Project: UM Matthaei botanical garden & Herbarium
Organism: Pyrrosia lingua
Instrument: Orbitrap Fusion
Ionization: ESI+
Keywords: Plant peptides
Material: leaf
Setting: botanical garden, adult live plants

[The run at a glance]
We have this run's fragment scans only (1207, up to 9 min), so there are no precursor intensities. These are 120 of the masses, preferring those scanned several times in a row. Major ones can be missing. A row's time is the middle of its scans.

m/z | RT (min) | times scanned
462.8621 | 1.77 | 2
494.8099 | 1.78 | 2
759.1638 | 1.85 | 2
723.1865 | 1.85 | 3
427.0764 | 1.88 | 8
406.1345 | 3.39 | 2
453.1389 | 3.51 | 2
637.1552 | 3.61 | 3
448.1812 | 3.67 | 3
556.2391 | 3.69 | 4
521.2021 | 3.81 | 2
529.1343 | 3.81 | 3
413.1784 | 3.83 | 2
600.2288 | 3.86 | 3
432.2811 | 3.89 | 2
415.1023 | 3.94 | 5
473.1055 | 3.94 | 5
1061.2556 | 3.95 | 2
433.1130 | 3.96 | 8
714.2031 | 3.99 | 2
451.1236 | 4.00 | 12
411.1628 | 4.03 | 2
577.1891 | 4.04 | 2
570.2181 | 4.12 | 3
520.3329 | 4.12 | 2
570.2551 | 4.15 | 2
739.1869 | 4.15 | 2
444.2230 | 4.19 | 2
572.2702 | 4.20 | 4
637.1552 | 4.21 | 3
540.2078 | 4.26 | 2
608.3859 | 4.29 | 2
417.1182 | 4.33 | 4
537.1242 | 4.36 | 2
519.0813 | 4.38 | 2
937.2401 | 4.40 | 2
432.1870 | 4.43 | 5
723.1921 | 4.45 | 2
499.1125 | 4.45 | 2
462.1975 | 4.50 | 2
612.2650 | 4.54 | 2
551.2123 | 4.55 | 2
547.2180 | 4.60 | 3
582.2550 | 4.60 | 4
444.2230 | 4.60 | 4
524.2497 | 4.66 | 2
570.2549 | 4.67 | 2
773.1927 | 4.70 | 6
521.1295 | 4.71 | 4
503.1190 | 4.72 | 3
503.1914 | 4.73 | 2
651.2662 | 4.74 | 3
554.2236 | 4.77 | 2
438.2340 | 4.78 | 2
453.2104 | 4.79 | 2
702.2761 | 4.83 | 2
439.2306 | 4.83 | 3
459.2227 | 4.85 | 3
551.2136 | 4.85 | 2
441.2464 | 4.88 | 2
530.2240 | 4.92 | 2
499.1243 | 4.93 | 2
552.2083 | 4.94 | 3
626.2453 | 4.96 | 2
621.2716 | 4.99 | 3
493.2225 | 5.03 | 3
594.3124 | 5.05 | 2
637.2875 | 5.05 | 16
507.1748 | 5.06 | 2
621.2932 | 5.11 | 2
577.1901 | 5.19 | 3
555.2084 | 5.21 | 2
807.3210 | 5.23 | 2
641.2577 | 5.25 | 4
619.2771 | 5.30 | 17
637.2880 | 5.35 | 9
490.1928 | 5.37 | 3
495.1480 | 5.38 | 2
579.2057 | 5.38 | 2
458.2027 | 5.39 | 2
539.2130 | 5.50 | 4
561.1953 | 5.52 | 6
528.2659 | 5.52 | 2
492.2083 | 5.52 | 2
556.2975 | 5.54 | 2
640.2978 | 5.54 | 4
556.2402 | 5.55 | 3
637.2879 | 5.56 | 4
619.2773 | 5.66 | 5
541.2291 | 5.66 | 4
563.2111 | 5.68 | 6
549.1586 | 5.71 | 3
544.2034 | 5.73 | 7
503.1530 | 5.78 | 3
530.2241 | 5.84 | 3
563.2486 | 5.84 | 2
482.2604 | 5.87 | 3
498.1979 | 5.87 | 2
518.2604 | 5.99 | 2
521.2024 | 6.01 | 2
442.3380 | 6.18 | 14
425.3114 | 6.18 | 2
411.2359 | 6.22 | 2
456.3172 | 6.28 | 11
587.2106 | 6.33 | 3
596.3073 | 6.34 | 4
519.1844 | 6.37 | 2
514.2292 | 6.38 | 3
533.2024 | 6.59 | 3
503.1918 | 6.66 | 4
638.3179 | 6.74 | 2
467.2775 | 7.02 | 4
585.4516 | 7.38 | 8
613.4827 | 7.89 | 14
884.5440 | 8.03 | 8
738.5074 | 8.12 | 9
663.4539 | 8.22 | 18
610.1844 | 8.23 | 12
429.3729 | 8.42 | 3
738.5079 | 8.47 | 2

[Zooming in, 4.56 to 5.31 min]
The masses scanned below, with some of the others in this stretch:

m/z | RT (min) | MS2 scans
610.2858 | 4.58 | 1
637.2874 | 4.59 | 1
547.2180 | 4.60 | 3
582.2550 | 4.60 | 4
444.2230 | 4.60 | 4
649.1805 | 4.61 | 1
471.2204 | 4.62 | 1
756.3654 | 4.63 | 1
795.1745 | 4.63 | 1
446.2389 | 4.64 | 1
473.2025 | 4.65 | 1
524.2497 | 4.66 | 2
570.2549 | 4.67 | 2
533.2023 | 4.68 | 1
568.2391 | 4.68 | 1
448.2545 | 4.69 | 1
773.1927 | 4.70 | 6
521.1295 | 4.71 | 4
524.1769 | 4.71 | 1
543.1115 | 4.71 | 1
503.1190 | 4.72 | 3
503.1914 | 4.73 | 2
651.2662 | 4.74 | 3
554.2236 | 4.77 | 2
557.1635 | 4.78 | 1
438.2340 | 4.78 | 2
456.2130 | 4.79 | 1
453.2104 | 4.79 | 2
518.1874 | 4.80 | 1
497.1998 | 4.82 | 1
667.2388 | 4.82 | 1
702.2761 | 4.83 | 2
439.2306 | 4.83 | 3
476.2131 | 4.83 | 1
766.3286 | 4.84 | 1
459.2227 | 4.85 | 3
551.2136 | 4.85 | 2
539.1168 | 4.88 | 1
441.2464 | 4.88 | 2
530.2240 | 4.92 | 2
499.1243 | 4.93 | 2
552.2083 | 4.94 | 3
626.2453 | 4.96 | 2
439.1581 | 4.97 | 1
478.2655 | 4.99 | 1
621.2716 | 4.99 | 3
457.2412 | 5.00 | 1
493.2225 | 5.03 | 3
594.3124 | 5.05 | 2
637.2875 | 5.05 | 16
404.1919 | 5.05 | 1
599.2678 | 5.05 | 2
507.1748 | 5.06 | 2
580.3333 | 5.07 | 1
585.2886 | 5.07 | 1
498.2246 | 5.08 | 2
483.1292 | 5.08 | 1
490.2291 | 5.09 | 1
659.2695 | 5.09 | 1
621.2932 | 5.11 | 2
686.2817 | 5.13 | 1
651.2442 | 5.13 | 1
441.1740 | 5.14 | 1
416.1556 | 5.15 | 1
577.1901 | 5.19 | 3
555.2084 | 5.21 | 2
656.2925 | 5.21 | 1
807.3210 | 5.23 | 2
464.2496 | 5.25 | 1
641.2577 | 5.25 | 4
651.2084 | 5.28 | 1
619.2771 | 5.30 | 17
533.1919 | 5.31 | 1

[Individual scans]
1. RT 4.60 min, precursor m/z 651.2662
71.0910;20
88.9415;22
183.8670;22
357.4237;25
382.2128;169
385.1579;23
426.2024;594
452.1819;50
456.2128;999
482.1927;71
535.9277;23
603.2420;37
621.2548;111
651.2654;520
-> Tentative composition C33H39N4O10+. This scan alone may not settle the call. (p = 0.72).
Peak formulas, by exact mass: m/z 382.2128 C22H28N3O3+; m/z 426.2024 C23H28N3O5+; m/z 452.1819 C24H26N3O6+ (loss of C9H13NO4); m/z 456.2128 C24H30N3O6+ (loss of C9H9NO4); m/z 482.1927 C25H28N3O7+ (loss of C8H11NO3); m/z 621.2548 C32H37N4O9+ (loss of CH2O); m/z 651.2654 C33H39N4O10+ precursor

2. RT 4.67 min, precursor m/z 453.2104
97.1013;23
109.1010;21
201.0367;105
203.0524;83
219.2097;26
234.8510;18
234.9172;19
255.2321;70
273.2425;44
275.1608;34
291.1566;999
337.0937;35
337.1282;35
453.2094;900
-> Ion C21H34NaO9+, likely [M+Na]+ of C21H34O9; structure open. (p = 0.94).
Peak formulas, by exact mass: m/z 201.0367 C6H10NaO6+; m/z 203.0524 C6H12NaO6+; m/z 255.2321 C16H31O2+ (loss of C5H3NaO7); m/z 291.1566 C15H24NaO4+ (loss of C6H10O5); m/z 453.2094 C21H34NaO9+ precursor
Possible structures for C21H34O9 [M+Na]+ (probability): CC(O)CC(OC1OC(CO)C(O)C(O)C1O)C1=CCC2C(CC1C)OC(=O)C2C 0.12; CC1=C2CC(O)(C(C)(C)O)C(OC3OC(CO)C(O)C(O)C3O)CC(C)C2CC1=O 0.08; not listed 0.80

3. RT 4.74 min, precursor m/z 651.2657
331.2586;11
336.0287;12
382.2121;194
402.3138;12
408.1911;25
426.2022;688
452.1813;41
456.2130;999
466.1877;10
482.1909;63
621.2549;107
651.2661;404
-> Tentative composition C33H39N4O10+. This scan alone may not settle the call. (p = 0.71).
Peak formulas, by exact mass: m/z 382.2121 C22H28N3O3+; m/z 426.2022 C23H28N3O5+; m/z 452.1813 C24H26N3O6+ (loss of C9H13NO4); m/z 456.2130 C24H30N3O6+ (loss of C9H9NO4); m/z 621.2549 C32H37N4O9+ (loss of CH2O); m/z 651.2661 C33H39N4O10+ precursor

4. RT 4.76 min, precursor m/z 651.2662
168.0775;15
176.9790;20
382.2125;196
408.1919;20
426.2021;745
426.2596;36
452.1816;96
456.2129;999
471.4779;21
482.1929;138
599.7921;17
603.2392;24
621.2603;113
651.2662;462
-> Tentative composition C33H39N4O10+. This scan alone may not settle the call. (p = 0.67).
Peak formulas, by exact mass: m/z 382.2125 C22H28N3O3+; m/z 426.2021 C23H28N3O5+; m/z 452.1816 C24H26N3O6+ (loss of C9H13NO4); m/z 456.2129 C24H30N3O6+ (loss of C9H9NO4); m/z 482.1929 C25H28N3O7+ (loss of C8H11NO3); m/z 651.2662 C33H39N4O10+ precursor

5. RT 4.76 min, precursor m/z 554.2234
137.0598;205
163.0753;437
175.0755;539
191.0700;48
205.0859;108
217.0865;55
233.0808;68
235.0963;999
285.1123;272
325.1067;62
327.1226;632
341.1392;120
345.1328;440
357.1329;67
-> Ion C26H36NO12+, likely [M+NH4]+ of C26H32O12; structure open. (p = 0.99).
Peak formulas, by exact mass: m/z 137.0598 C8H9O2+; m/z 163.0753 C10H11O2+; m/z 175.0755 C11H11O2+; m/z 191.0700 C11H11O3+; m/z 205.0859 C12H13O3+; m/z 217.0865 C13H13O3+; m/z 233.0808 C13H13O4+; m/z 235.0963 C13H15O4+; m/z 285.1123 C17H17O4+; m/z 327.1226 C19H19O5+; m/z 341.1392 C20H21O5+; m/z 345.1328 C19H21O6+; m/z 357.1329 C20H21O6+ (loss of C6H15NO6)
Possible structures for C26H32O12 [M+NH4]+ (probability): COc1cc(C2Oc3c(OC)cc(CCC(=O)O)cc3C2COC2OC(CO)C(O)C(O)C2O)ccc1O (in silico) 0.08; 1-Hydroxypinoresinol 1-O-glucoside, COc1cc(C2OCC3(OC4OC(CO)C(O)C(O)C4O)C(c4ccc(O)c(OC)c4)OCC23)ccc1O 0.06; not listed 0.86

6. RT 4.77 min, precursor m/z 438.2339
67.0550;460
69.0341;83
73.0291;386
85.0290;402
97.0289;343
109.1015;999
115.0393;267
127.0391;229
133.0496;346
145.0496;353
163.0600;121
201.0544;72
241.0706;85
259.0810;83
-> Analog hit: 1-Octen-3-yl primeveroside | C=CC(CCCCC)OC1OC(COC2OCC(O)C(O)C2O)C(O)C(O)C1O | [M+NH4]+ | delta -2.0157 | -H2. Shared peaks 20, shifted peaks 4. That gives C19H32O10 ([M+NH4]+). The link is tentative.
Peak formulas, by exact mass: m/z 67.0550 C5H7+; m/z 69.0341 C4H5O+; m/z 73.0291 C3H5O2+; m/z 85.0290 C4H5O2+; m/z 97.0289 C5H5O2+; m/z 109.1015 C8H13+; m/z 115.0393 C5H7O3+; m/z 127.0391 C6H7O3+; m/z 133.0496 C5H9O4+; m/z 145.0496 C6H9O4+; m/z 163.0600 C6H11O5+

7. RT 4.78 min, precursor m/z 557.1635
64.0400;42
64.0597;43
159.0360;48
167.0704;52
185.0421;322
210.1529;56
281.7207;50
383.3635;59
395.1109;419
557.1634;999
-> The ion is C26H30NaO12+. (p = 0.94).
Peak formulas, by exact mass: m/z 167.0704 C9H11O3+; m/z 185.0421 C6H10NaO5+; m/z 395.1109 C20H20NaO7+ (loss of C6H10O5); m/z 557.1634 C26H30NaO12+ precursor
Possible structures for C26H30O12 [M+Na]+ (probability): COc1cc(CC2C(=O)OCC2C(=O)c2ccc(OC3OC(CO)C(O)C(O)C3O)c(OC)c2)ccc1O 0.17; not listed 0.83

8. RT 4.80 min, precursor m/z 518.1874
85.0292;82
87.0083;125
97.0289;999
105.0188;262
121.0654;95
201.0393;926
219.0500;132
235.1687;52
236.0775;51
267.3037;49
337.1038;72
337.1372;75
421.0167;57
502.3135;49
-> Tentative composition C22H32NO13+. (p = 0.66).
Peak formulas, by exact mass: m/z 85.0292 C4H5O2+; m/z 87.0083 C3H3O3+; m/z 97.0289 C5H5O2+; m/z 105.0188 C3H5O4+; m/z 121.0654 C8H9O+; m/z 201.0393 C8H9O6+; m/z 219.0500 C8H11O7+; m/z 235.1687 C15H23O2+; m/z 236.0775 C8H14NO7+

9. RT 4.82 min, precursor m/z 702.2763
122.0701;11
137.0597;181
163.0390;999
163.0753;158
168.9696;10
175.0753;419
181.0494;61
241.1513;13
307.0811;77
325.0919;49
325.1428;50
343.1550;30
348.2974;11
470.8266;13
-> Ion C35H44NO14+, likely [M+NH4]+ of C35H40O14; structure open. (p = 0.99).
Peak formulas, by exact mass: m/z 137.0597 C8H9O2+; m/z 163.0390 C9H7O3+; m/z 163.0753 C10H11O2+; m/z 175.0753 C11H11O2+; m/z 181.0494 C9H9O4+; m/z 307.0811 C15H15O7+; m/z 325.0919 C15H17O8+
Possible structures for C35H40O14 [M+NH4]+ (probability): COc1cc(C2OCC(Cc3ccc(OC4OC(COC(=O)C=Cc5ccc(O)c(O)c5)C(O)C(O)C4O)c(OC)c3)C2CO)ccc1O (in silico) 0.12; COc1cc(CC2COC(c3ccc(O)c(OC)c3)C2COC2OC(COC(=O)C=Cc3ccc(O)c(O)c3)C(O)C(O)C2O)ccc1O (in silico) 0.05; not listed 0.83

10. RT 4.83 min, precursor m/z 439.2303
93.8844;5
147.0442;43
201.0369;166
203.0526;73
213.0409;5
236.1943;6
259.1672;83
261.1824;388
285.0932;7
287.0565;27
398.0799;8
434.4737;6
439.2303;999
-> Ion C21H36NaO8+, likely [M+Na]+ of C21H36O8; structure open. (p = 0.99).
Peak formulas, by exact mass: m/z 147.0442 C9H7O2+; m/z 201.0369 C6H10NaO6+; m/z 203.0526 C6H12NaO6+; m/z 259.1672 C15H24NaO2+ (loss of C6H12O6); m/z 261.1824 C15H26NaO2+ (loss of C6H10O6); m/z 439.2303 C21H36NaO8+ precursor

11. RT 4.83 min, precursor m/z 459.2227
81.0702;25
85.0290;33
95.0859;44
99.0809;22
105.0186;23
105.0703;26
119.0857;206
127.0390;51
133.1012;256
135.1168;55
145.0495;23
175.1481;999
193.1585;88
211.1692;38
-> The ion is C22H35O10+. (p = 0.99).
Peak formulas, by exact mass: m/z 95.0859 C7H11+; m/z 119.0857 C9H11+; m/z 127.0390 C6H7O3+; m/z 133.1012 C10H13+; m/z 135.1168 C10H15+; m/z 175.1481 C13H19+; m/z 193.1585 C13H21O+

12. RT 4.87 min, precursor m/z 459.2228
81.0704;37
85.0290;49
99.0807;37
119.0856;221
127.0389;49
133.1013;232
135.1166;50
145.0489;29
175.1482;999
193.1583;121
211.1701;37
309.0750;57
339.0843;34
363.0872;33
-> Ion C22H35O10+, likely [M+H]+ of C22H34O10; structure open. (p = 0.79).
Peak formulas, by exact mass: m/z 85.0290 C4H5O2+; m/z 119.0856 C9H11+; m/z 127.0389 C6H7O3+; m/z 133.1013 C10H13+; m/z 135.1166 C10H15+; m/z 175.1482 C13H19+; m/z 193.1583 C13H21O+

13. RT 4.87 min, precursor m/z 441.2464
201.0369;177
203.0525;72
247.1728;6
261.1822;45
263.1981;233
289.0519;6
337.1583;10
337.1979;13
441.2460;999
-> Ion C21H38NaO8+, likely [M+Na]+ of C21H38O8; structure open. (p = 0.99).
Peak formulas, by exact mass: m/z 201.0369 C6H10NaO6+; m/z 203.0525 C6H12NaO6+; m/z 261.1822 C15H26NaO2+ (loss of C6H12O6); m/z 263.1981 C15H28NaO2+ (loss of C6H10O6); m/z 337.1979 C17H30NaO5+ (loss of C4H8O3); m/z 441.2460 C21H38NaO8+ precursor

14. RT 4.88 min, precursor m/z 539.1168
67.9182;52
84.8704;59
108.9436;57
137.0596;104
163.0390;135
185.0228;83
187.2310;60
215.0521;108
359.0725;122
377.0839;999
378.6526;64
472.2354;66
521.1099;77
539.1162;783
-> The ion is C25H24NaO12+. (p = 0.98). Likely class: Organooxygen compounds.
Peak formulas, by exact mass: m/z 137.0596 C8H9O2+; m/z 163.0390 C9H7O3+; m/z 215.0521 C7H12NaO6+; m/z 377.0839 C16H18NaO9+ (loss of C9H6O3); m/z 539.1162 C25H24NaO12+ precursor

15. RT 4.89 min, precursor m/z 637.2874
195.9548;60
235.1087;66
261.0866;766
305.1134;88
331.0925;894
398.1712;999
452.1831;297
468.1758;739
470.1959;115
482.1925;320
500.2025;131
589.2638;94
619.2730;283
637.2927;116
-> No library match. Formula candidates: C33H41N4O9+, score 0.25.

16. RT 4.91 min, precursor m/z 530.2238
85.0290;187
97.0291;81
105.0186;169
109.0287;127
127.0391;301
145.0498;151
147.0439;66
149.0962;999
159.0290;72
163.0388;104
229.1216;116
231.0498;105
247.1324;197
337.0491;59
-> Ion C24H36NO12+, likely [M+NH4]+ of C24H32O12; structure open. (p = 0.98).
Peak formulas, by exact mass: m/z 85.0290 C4H5O2+; m/z 97.0291 C5H5O2+; m/z 105.0186 C3H5O4+; m/z 109.0287 C6H5O2+; m/z 127.0391 C6H7O3+; m/z 145.0498 C6H9O4+; m/z 147.0439 C9H7O2+; m/z 149.0962 C10H13O+; m/z 159.0290 C6H7O5+; m/z 163.0388 C9H7O3+; m/z 231.0498 C9H11O7+; m/z 247.1324 C15H19O3+

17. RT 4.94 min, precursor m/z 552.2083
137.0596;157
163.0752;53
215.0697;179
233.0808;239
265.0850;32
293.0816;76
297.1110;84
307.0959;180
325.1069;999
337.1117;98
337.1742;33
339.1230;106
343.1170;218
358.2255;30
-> Ion C26H34NO12+, likely [M+NH4]+ of C26H30O12; structure open. (p = 0.93).
Peak formulas, by exact mass: m/z 137.0596 C8H9O2+; m/z 163.0752 C10H11O2+; m/z 233.0808 C13H13O4+; m/z 293.0816 C18H13O4+; m/z 325.1069 C19H17O5+; m/z 339.1230 C20H19O5+; m/z 343.1170 C19H19O6+
Possible structures for C26H30O12 [M+NH4]+ (probability): COc1cc(C2Oc3c(OC)cc(C=CC(=O)OC4OC(CO)C(O)C(O)C4O)cc3C2CO)ccc1O (in silico) 0.06; Aegineoside, COc1cc(C2Oc3c(OC)cc(C=CC(=O)O)cc3C2CO)ccc1OC1OC(CO)C(O)C(O)C1O 0.04; not listed 0.90

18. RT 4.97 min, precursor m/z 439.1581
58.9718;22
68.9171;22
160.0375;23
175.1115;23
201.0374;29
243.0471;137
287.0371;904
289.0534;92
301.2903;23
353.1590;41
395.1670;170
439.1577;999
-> Ion C19H28NaO10+, likely [M+Na]+ of C19H28O10; structure open. (p = 0.95).
Peak formulas, by exact mass: m/z 243.0471 C8H12NaO7+ (loss of C11H16O3); m/z 287.0371 C9H12NaO9+ (loss of C10H16O); m/z 289.0534 C9H14NaO9+ (loss of C10H14O); m/z 395.1670 C18H28NaO8+ (loss of CO2); m/z 439.1577 C19H28NaO10+ precursor

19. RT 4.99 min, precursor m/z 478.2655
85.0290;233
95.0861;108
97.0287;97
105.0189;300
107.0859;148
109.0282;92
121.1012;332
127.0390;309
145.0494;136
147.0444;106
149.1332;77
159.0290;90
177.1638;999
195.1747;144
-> Ion C22H40NO10+, likely [M+NH4]+ of C22H36O10; structure open. (p = 0.98).
Peak formulas, by exact mass: m/z 85.0290 C4H5O2+; m/z 95.0861 C7H11+; m/z 97.0287 C5H5O2+; m/z 105.0189 C3H5O4+; m/z 107.0859 C8H11+; m/z 109.0282 C6H5O2+; m/z 121.1012 C9H13+; m/z 127.0390 C6H7O3+; m/z 145.0494 C6H9O4+; m/z 147.0444 C9H7O2+; m/z 149.1332 C11H17+; m/z 159.0290 C6H7O5+; m/z 177.1638 C13H21+; m/z 195.1747 C13H23O+

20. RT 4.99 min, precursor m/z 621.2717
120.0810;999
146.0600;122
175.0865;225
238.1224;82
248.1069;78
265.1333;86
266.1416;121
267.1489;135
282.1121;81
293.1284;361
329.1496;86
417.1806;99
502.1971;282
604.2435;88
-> The ion is C36H37N4O6+. (p = 0.98).
Peak formulas, by exact mass: m/z 120.0810 C8H10N+; m/z 146.0600 C9H8NO+; m/z 175.0865 C10H11N2O+; m/z 238.1224 C16H16NO+; m/z 248.1069 C17H14NO+; m/z 265.1333 C17H17N2O+; m/z 266.1416 C17H18N2O+•; m/z 267.1489 C17H19N2O+; m/z 282.1121 C17H16NO3+; m/z 293.1284 C18H17N2O2+; m/z 329.1496 C18H21N2O4+; m/z 417.1806 C25H25N2O4+; m/z 502.1971 C28H28N3O6+ (loss of C8H9N); m/z 604.2435 C36H34N3O6+ (loss of NH3)

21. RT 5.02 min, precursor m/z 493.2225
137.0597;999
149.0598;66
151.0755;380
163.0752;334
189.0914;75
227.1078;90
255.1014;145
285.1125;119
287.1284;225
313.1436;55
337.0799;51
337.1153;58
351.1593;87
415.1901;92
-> Tentative composition C29H33O7+. (p = 0.81).
Peak formulas, by exact mass: m/z 137.0597 C8H9O2+; m/z 149.0598 C9H9O2+; m/z 151.0755 C9H11O2+; m/z 163.0752 C10H11O2+; m/z 189.0914 C12H13O2+; m/z 227.1078 C15H15O2+; m/z 255.1014 C16H15O3+; m/z 285.1125 C17H17O4+; m/z 287.1284 C17H19O4+; m/z 313.1436 C19H21O4+ (loss of C10H12O3); m/z 351.1593 C22H23O4+ (loss of C7H10O3); m/z 415.1901 C27H27O4+ (loss of C2H6O3)

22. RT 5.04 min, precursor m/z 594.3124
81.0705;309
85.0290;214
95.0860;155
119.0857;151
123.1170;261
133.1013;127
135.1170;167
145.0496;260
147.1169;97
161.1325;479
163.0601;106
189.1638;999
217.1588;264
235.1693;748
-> Ion C27H48NO13+, likely [M+NH4]+ of C27H44O13; structure open. (p = 0.99).
Peak formulas, by exact mass: m/z 81.0705 C6H9+; m/z 85.0290 C4H5O2+; m/z 95.0860 C7H11+; m/z 119.0857 C9H11+; m/z 123.1170 C9H15+; m/z 133.1013 C10H13+; m/z 135.1170 C10H15+; m/z 145.0496 C6H9O4+; m/z 147.1169 C11H15+; m/z 161.1325 C12H17+; m/z 163.0601 C6H11O5+; m/z 189.1638 C14H21+; m/z 217.1588 C15H21O+; m/z 235.1693 C15H23O2+

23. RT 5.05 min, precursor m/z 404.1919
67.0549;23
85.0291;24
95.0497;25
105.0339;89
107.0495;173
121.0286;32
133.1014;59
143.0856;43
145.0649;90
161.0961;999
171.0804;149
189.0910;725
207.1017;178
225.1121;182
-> Ion C18H30NO9+, likely [M+NH4]+ of C18H26O9; structure open. (p = 0.99).
Peak formulas, by exact mass: m/z 105.0339 C7H5O+; m/z 107.0495 C7H7O+; m/z 133.1014 C10H13+; m/z 143.0856 C11H11+; m/z 145.0649 C10H9O+; m/z 161.0961 C11H13O+; m/z 171.0804 C12H11O+; m/z 189.0910 C12H13O2+; m/z 207.1017 C12H15O3+ (loss of C6H15NO6); m/z 225.1121 C12H17O4+ (loss of C6H13NO5)

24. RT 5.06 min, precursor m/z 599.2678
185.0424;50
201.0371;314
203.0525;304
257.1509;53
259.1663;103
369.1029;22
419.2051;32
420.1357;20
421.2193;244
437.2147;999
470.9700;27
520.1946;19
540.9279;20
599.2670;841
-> Elutes with scan 22, and together they fit one molecule, C27H44O13, as [M+NH4]+ there and [M+Na]+ here. So this ion is probably C27H44NaO13+.
Peak formulas, by exact mass: m/z 185.0424 C6H10NaO5+; m/z 201.0371 C6H10NaO6+; m/z 203.0525 C6H12NaO6+; m/z 257.1509 C15H22NaO2+; m/z 421.2193 C21H34NaO7+ (loss of C6H10O6); m/z 437.2147 C21H34NaO8+ (loss of C6H10O5); m/z 599.2670 C27H44NaO13+ precursor

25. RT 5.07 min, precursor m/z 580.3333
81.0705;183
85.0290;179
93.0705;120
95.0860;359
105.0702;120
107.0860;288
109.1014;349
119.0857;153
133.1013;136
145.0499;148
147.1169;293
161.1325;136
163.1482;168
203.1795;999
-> Ion C27H50NO12+, likely [M+NH4]+ of C27H46O12; structure open. (p = 0.99).
Peak formulas, by exact mass: m/z 81.0705 C6H9+; m/z 85.0290 C4H5O2+; m/z 93.0705 C7H9+; m/z 95.0860 C7H11+; m/z 105.0702 C8H9+; m/z 107.0860 C8H11+; m/z 109.1014 C8H13+; m/z 119.0857 C9H11+; m/z 133.1013 C10H13+; m/z 145.0499 C6H9O4+; m/z 147.1169 C11H15+; m/z 161.1325 C12H17+; m/z 163.1482 C12H19+; m/z 203.1795 C15H23+

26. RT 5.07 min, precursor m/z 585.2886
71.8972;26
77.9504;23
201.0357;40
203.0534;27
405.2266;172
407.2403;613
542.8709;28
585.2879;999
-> Comes out with scan 25, and together they fit one molecule, C27H46O12, as [M+NH4]+ there and [M+Na]+ here. The ion is then C27H46NaO12+.
Peak formulas, by exact mass: m/z 203.0534 C6H12NaO6+; m/z 405.2266 C21H34NaO6+ (loss of C6H12O6); m/z 407.2403 C21H36NaO6+ (loss of C6H10O6); m/z 585.2879 C27H46NaO12+ precursor

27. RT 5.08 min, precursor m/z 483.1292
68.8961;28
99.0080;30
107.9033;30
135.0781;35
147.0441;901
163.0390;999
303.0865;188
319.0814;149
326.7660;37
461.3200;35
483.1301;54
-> The ion is C25H23O10+. (p = 1.00).
Peak formulas, by exact mass: m/z 147.0441 C9H7O2+; m/z 163.0390 C9H7O3+; m/z 303.0865 C16H15O6+ (loss of C9H8O4); m/z 319.0814 C16H15O7+ (loss of C9H8O3); m/z 483.1301 C25H23O10+ precursor

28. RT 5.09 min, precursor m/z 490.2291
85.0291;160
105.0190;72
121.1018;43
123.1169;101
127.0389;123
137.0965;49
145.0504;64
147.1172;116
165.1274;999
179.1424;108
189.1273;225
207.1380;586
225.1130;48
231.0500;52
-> Ion C22H36NO11+, likely [M+NH4]+ of C22H32O11; structure open. (p = 0.98).
Peak formulas, by exact mass: m/z 85.0291 C4H5O2+; m/z 105.0190 C3H5O4+; m/z 121.1018 C9H13+; m/z 123.1169 C9H15+; m/z 127.0389 C6H7O3+; m/z 137.0965 C9H13O+; m/z 145.0504 C6H9O4+; m/z 147.1172 C11H15+; m/z 165.1274 C11H17O+; m/z 189.1273 C13H17O+; m/z 207.1380 C13H19O2+; m/z 225.1130 C12H17O4+; m/z 231.0500 C9H11O7+

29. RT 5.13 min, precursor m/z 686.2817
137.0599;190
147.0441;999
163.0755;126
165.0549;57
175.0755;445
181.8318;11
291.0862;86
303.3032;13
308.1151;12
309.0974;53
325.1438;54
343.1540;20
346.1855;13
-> Tentative composition C35H44NO13+. (p = 0.55).
Peak formulas, by exact mass: m/z 137.0599 C8H9O2+; m/z 147.0441 C9H7O2+; m/z 163.0755 C10H11O2+; m/z 165.0549 C9H9O3+; m/z 175.0755 C11H11O2+; m/z 291.0862 C15H15O6+; m/z 309.0974 C15H17O7+; m/z 325.1438 C20H21O4+

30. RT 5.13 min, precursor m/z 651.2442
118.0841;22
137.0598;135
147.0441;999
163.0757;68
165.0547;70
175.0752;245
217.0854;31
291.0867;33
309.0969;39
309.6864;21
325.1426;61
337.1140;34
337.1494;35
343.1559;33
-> The ion is C35H39O12+. (p = 0.97).
Peak formulas, by exact mass: m/z 137.0598 C8H9O2+; m/z 147.0441 C9H7O2+; m/z 163.0757 C10H11O2+; m/z 165.0547 C9H9O3+; m/z 175.0752 C11H11O2+

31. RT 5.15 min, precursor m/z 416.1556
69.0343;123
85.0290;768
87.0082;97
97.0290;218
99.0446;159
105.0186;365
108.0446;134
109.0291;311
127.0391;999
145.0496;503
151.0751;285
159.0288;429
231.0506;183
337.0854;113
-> Ion C18H26NO10+, likely [M+NH4]+ of C18H22O10; structure open. (p = 0.98).
Peak formulas, by exact mass: m/z 69.0343 C4H5O+; m/z 85.0290 C4H5O2+; m/z 87.0082 C3H3O3+; m/z 97.0290 C5H5O2+; m/z 99.0446 C5H7O2+; m/z 105.0186 C3H5O4+; m/z 109.0291 C6H5O2+; m/z 127.0391 C6H7O3+; m/z 145.0496 C6H9O4+; m/z 151.0751 C9H11O2+; m/z 159.0288 C6H7O5+; m/z 231.0506 C9H11O7+ (loss of C9H15NO3)

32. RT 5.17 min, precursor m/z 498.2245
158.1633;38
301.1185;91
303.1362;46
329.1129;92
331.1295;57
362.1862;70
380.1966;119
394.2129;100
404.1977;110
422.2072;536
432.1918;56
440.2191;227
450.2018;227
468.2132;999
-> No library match. Formula candidates: C26H32N3O7+, score 0.09. Mass differences fit CH2O to 468.2132.

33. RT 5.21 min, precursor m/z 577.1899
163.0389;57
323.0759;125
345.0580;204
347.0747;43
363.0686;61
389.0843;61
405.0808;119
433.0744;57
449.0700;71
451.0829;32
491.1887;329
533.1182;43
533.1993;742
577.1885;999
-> Ion C26H34NaO13+, likely [M+Na]+ of C26H34O13; structure open. (p = 0.86).
Peak formulas, by exact mass: m/z 163.0389 C9H7O3+; m/z 323.0759 C15H15O8+; m/z 345.0580 C15H14NaO8+; m/z 347.0747 C15H16NaO8+; m/z 363.0686 C15H16NaO9+; m/z 389.0843 C17H18NaO9+ (loss of C9H16O4); m/z 433.0744 C18H18NaO11+ (loss of C8H16O2); m/z 449.0700 C18H18NaO12+ (loss of C8H16O); m/z 491.1887 C23H32NaO10+ (loss of C3H2O3); m/z 533.1993 C25H34NaO11+ (loss of CO2); m/z 577.1885 C26H34NaO13+ precursor

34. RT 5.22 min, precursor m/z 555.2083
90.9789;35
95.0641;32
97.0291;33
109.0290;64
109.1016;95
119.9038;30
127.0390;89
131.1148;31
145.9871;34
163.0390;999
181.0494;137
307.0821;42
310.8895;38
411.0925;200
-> Elutes with scan 33, and together they fit one molecule, C26H34O13, as [M+Na]+ there and [M+H]+ here. The ion is then C26H35O13+.
Peak formulas, by exact mass: m/z 109.0290 C6H5O2+; m/z 109.1016 C8H13+; m/z 127.0390 C6H7O3+; m/z 163.0390 C9H7O3+; m/z 181.0494 C9H9O4+; m/z 307.0821 C15H15O7+; m/z 411.0925 C18H19O11+ (loss of C8H16O2)

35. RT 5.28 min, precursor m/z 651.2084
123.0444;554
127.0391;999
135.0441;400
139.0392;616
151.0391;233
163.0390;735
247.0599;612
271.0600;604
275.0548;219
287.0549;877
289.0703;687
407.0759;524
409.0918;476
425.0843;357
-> Ion C34H35O13+, likely [M+H]+ of C34H34O13; structure open. This scan alone may not settle the call. (p = 0.87).
Peak formulas, by exact mass: m/z 123.0444 C7H7O2+; m/z 127.0391 C6H7O3+; m/z 135.0441 C8H7O2+; m/z 139.0392 C7H7O3+; m/z 151.0391 C8H7O3+; m/z 163.0390 C9H7O3+; m/z 247.0599 C13H11O5+; m/z 271.0600 C15H11O5+; m/z 275.0548 C14H11O6+; m/z 287.0549 C15H11O6+; m/z 289.0703 C15H13O6+; m/z 407.0759 C22H15O8+; m/z 409.0918 C22H17O8+

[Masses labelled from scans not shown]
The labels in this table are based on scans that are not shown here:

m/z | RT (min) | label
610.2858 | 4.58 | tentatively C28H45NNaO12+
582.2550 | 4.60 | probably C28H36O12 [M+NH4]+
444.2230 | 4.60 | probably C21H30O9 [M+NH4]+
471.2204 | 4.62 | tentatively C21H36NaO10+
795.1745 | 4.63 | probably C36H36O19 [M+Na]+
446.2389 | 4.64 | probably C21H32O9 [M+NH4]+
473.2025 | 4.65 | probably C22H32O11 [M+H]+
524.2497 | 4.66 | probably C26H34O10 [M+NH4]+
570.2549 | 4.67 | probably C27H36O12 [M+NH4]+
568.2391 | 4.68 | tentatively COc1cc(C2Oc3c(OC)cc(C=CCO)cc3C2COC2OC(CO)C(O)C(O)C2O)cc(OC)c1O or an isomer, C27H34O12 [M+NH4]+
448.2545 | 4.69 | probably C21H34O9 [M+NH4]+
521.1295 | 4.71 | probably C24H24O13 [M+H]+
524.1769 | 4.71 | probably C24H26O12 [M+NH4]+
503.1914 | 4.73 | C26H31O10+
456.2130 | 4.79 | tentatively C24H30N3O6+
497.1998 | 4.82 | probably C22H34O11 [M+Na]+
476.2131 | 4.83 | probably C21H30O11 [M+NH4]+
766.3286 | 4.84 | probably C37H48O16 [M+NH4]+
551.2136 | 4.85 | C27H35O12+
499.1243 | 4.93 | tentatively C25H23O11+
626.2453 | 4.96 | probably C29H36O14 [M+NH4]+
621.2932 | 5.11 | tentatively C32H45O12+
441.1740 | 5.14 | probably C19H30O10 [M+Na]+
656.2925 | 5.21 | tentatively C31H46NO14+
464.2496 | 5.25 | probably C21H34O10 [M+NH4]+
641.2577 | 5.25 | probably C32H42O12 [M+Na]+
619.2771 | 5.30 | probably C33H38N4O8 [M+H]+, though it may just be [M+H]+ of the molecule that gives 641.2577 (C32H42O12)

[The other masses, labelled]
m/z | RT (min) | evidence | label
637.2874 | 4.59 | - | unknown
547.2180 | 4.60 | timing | probably [M+H-H2O]+ of the molecule that gives 582.2550 (C28H36O12)
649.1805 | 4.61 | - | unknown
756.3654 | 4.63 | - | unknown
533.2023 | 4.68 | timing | probably [M+H-H2O]+ of the molecule that gives 568.2391 (C27H34O12)
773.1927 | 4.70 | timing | probably [M+H]+ of the molecule that gives 795.1745 (C36H36O19)
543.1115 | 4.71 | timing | probably [M+Na]+ of the molecule that gives 521.1295 (C24H24O13)
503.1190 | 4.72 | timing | probably [M+H-H2O]+ of the molecule that gives 521.1295 (C24H24O13)
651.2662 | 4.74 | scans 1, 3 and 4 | tentatively C33H39N4O10+
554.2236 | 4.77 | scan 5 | probably C26H32O12 [M+NH4]+
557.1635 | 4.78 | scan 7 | C26H30NaO12+
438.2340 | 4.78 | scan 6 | probably C19H32O10 [M+NH4]+
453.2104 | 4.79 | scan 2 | probably C21H34O9 [M+Na]+
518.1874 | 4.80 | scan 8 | tentatively C22H32NO13+
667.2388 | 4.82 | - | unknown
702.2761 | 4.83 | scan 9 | probably C35H40O14 [M+NH4]+
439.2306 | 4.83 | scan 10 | probably C21H36O8 [M+Na]+
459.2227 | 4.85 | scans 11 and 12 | probably C22H34O10 [M+H]+
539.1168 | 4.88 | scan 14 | C25H24NaO12+
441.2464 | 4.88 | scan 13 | probably C21H38O8 [M+Na]+
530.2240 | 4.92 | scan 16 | probably C24H32O12 [M+NH4]+
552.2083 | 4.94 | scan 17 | probably C26H30O12 [M+NH4]+
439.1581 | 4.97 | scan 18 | probably C19H28O10 [M+Na]+
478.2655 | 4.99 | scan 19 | probably C22H36O10 [M+NH4]+
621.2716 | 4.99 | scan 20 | C36H37N4O6+
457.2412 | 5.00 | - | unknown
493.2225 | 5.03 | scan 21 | tentatively C29H33O7+
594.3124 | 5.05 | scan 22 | probably C27H44O13 [M+NH4]+
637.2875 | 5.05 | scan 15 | unknown
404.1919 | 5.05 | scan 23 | probably C18H26O9 [M+NH4]+
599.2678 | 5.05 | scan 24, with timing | probably [M+Na]+ of the molecule that gives 594.3124 (C27H44O13)
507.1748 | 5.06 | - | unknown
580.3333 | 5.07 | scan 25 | probably C27H46O12 [M+NH4]+
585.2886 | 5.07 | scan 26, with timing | probably [M+Na]+ of the molecule that gives 580.3333 (C27H46O12)
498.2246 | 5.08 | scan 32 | unknown
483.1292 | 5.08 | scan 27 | C25H23O10+
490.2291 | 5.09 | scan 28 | probably C22H32O11 [M+NH4]+
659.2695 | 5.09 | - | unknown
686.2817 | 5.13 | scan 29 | tentatively C35H44NO13+
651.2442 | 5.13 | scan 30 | C35H39O12+
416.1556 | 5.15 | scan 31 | probably C18H22O10 [M+NH4]+
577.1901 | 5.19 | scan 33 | probably C26H34O13 [M+Na]+
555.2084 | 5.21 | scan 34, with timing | probably [M+H]+ of the molecule that gives 577.1901 (C26H34O13)
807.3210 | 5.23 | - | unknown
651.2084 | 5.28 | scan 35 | probably C34H34O13 [M+H]+
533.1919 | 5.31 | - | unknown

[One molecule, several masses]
- At 4.60 min, 2 masses probably come from one molecule, C28H36O12: 582.2550 [M+NH4]+ and 547.2180 [M+H-H2O]+.
- At 4.63 min, 2 masses probably come from one molecule, C36H36O19: 795.1745 [M+Na]+ and 773.1927 [M+H]+.
- At 4.68 min, 2 masses probably come from one molecule, tentatively COc1cc(C2Oc3c(OC)cc(C=CCO)cc3C2COC2OC(CO)C(O)C(O)C2O)cc(OC)c1O or an isomer (C27H34O12): 568.2391 [M+NH4]+ and 533.2023 [M+H-H2O]+.
- At 4.71 min, 3 masses probably come from one molecule, C24H24O13: 521.1295 [M+H]+, 543.1115 [M+Na]+ and 503.1190 [M+H-H2O]+.
- At 5.05 min, 2 masses probably come from one molecule, C27H44O13: 594.3124 [M+NH4]+ and 599.2678 [M+Na]+.
- At 5.07 min, 2 masses probably come from one molecule, C27H46O12: 580.3333 [M+NH4]+ and 585.2886 [M+Na]+.
- At 5.19 min, 2 masses probably come from one molecule, C26H34O13: 577.1901 [M+Na]+ and 555.2084 [M+H]+.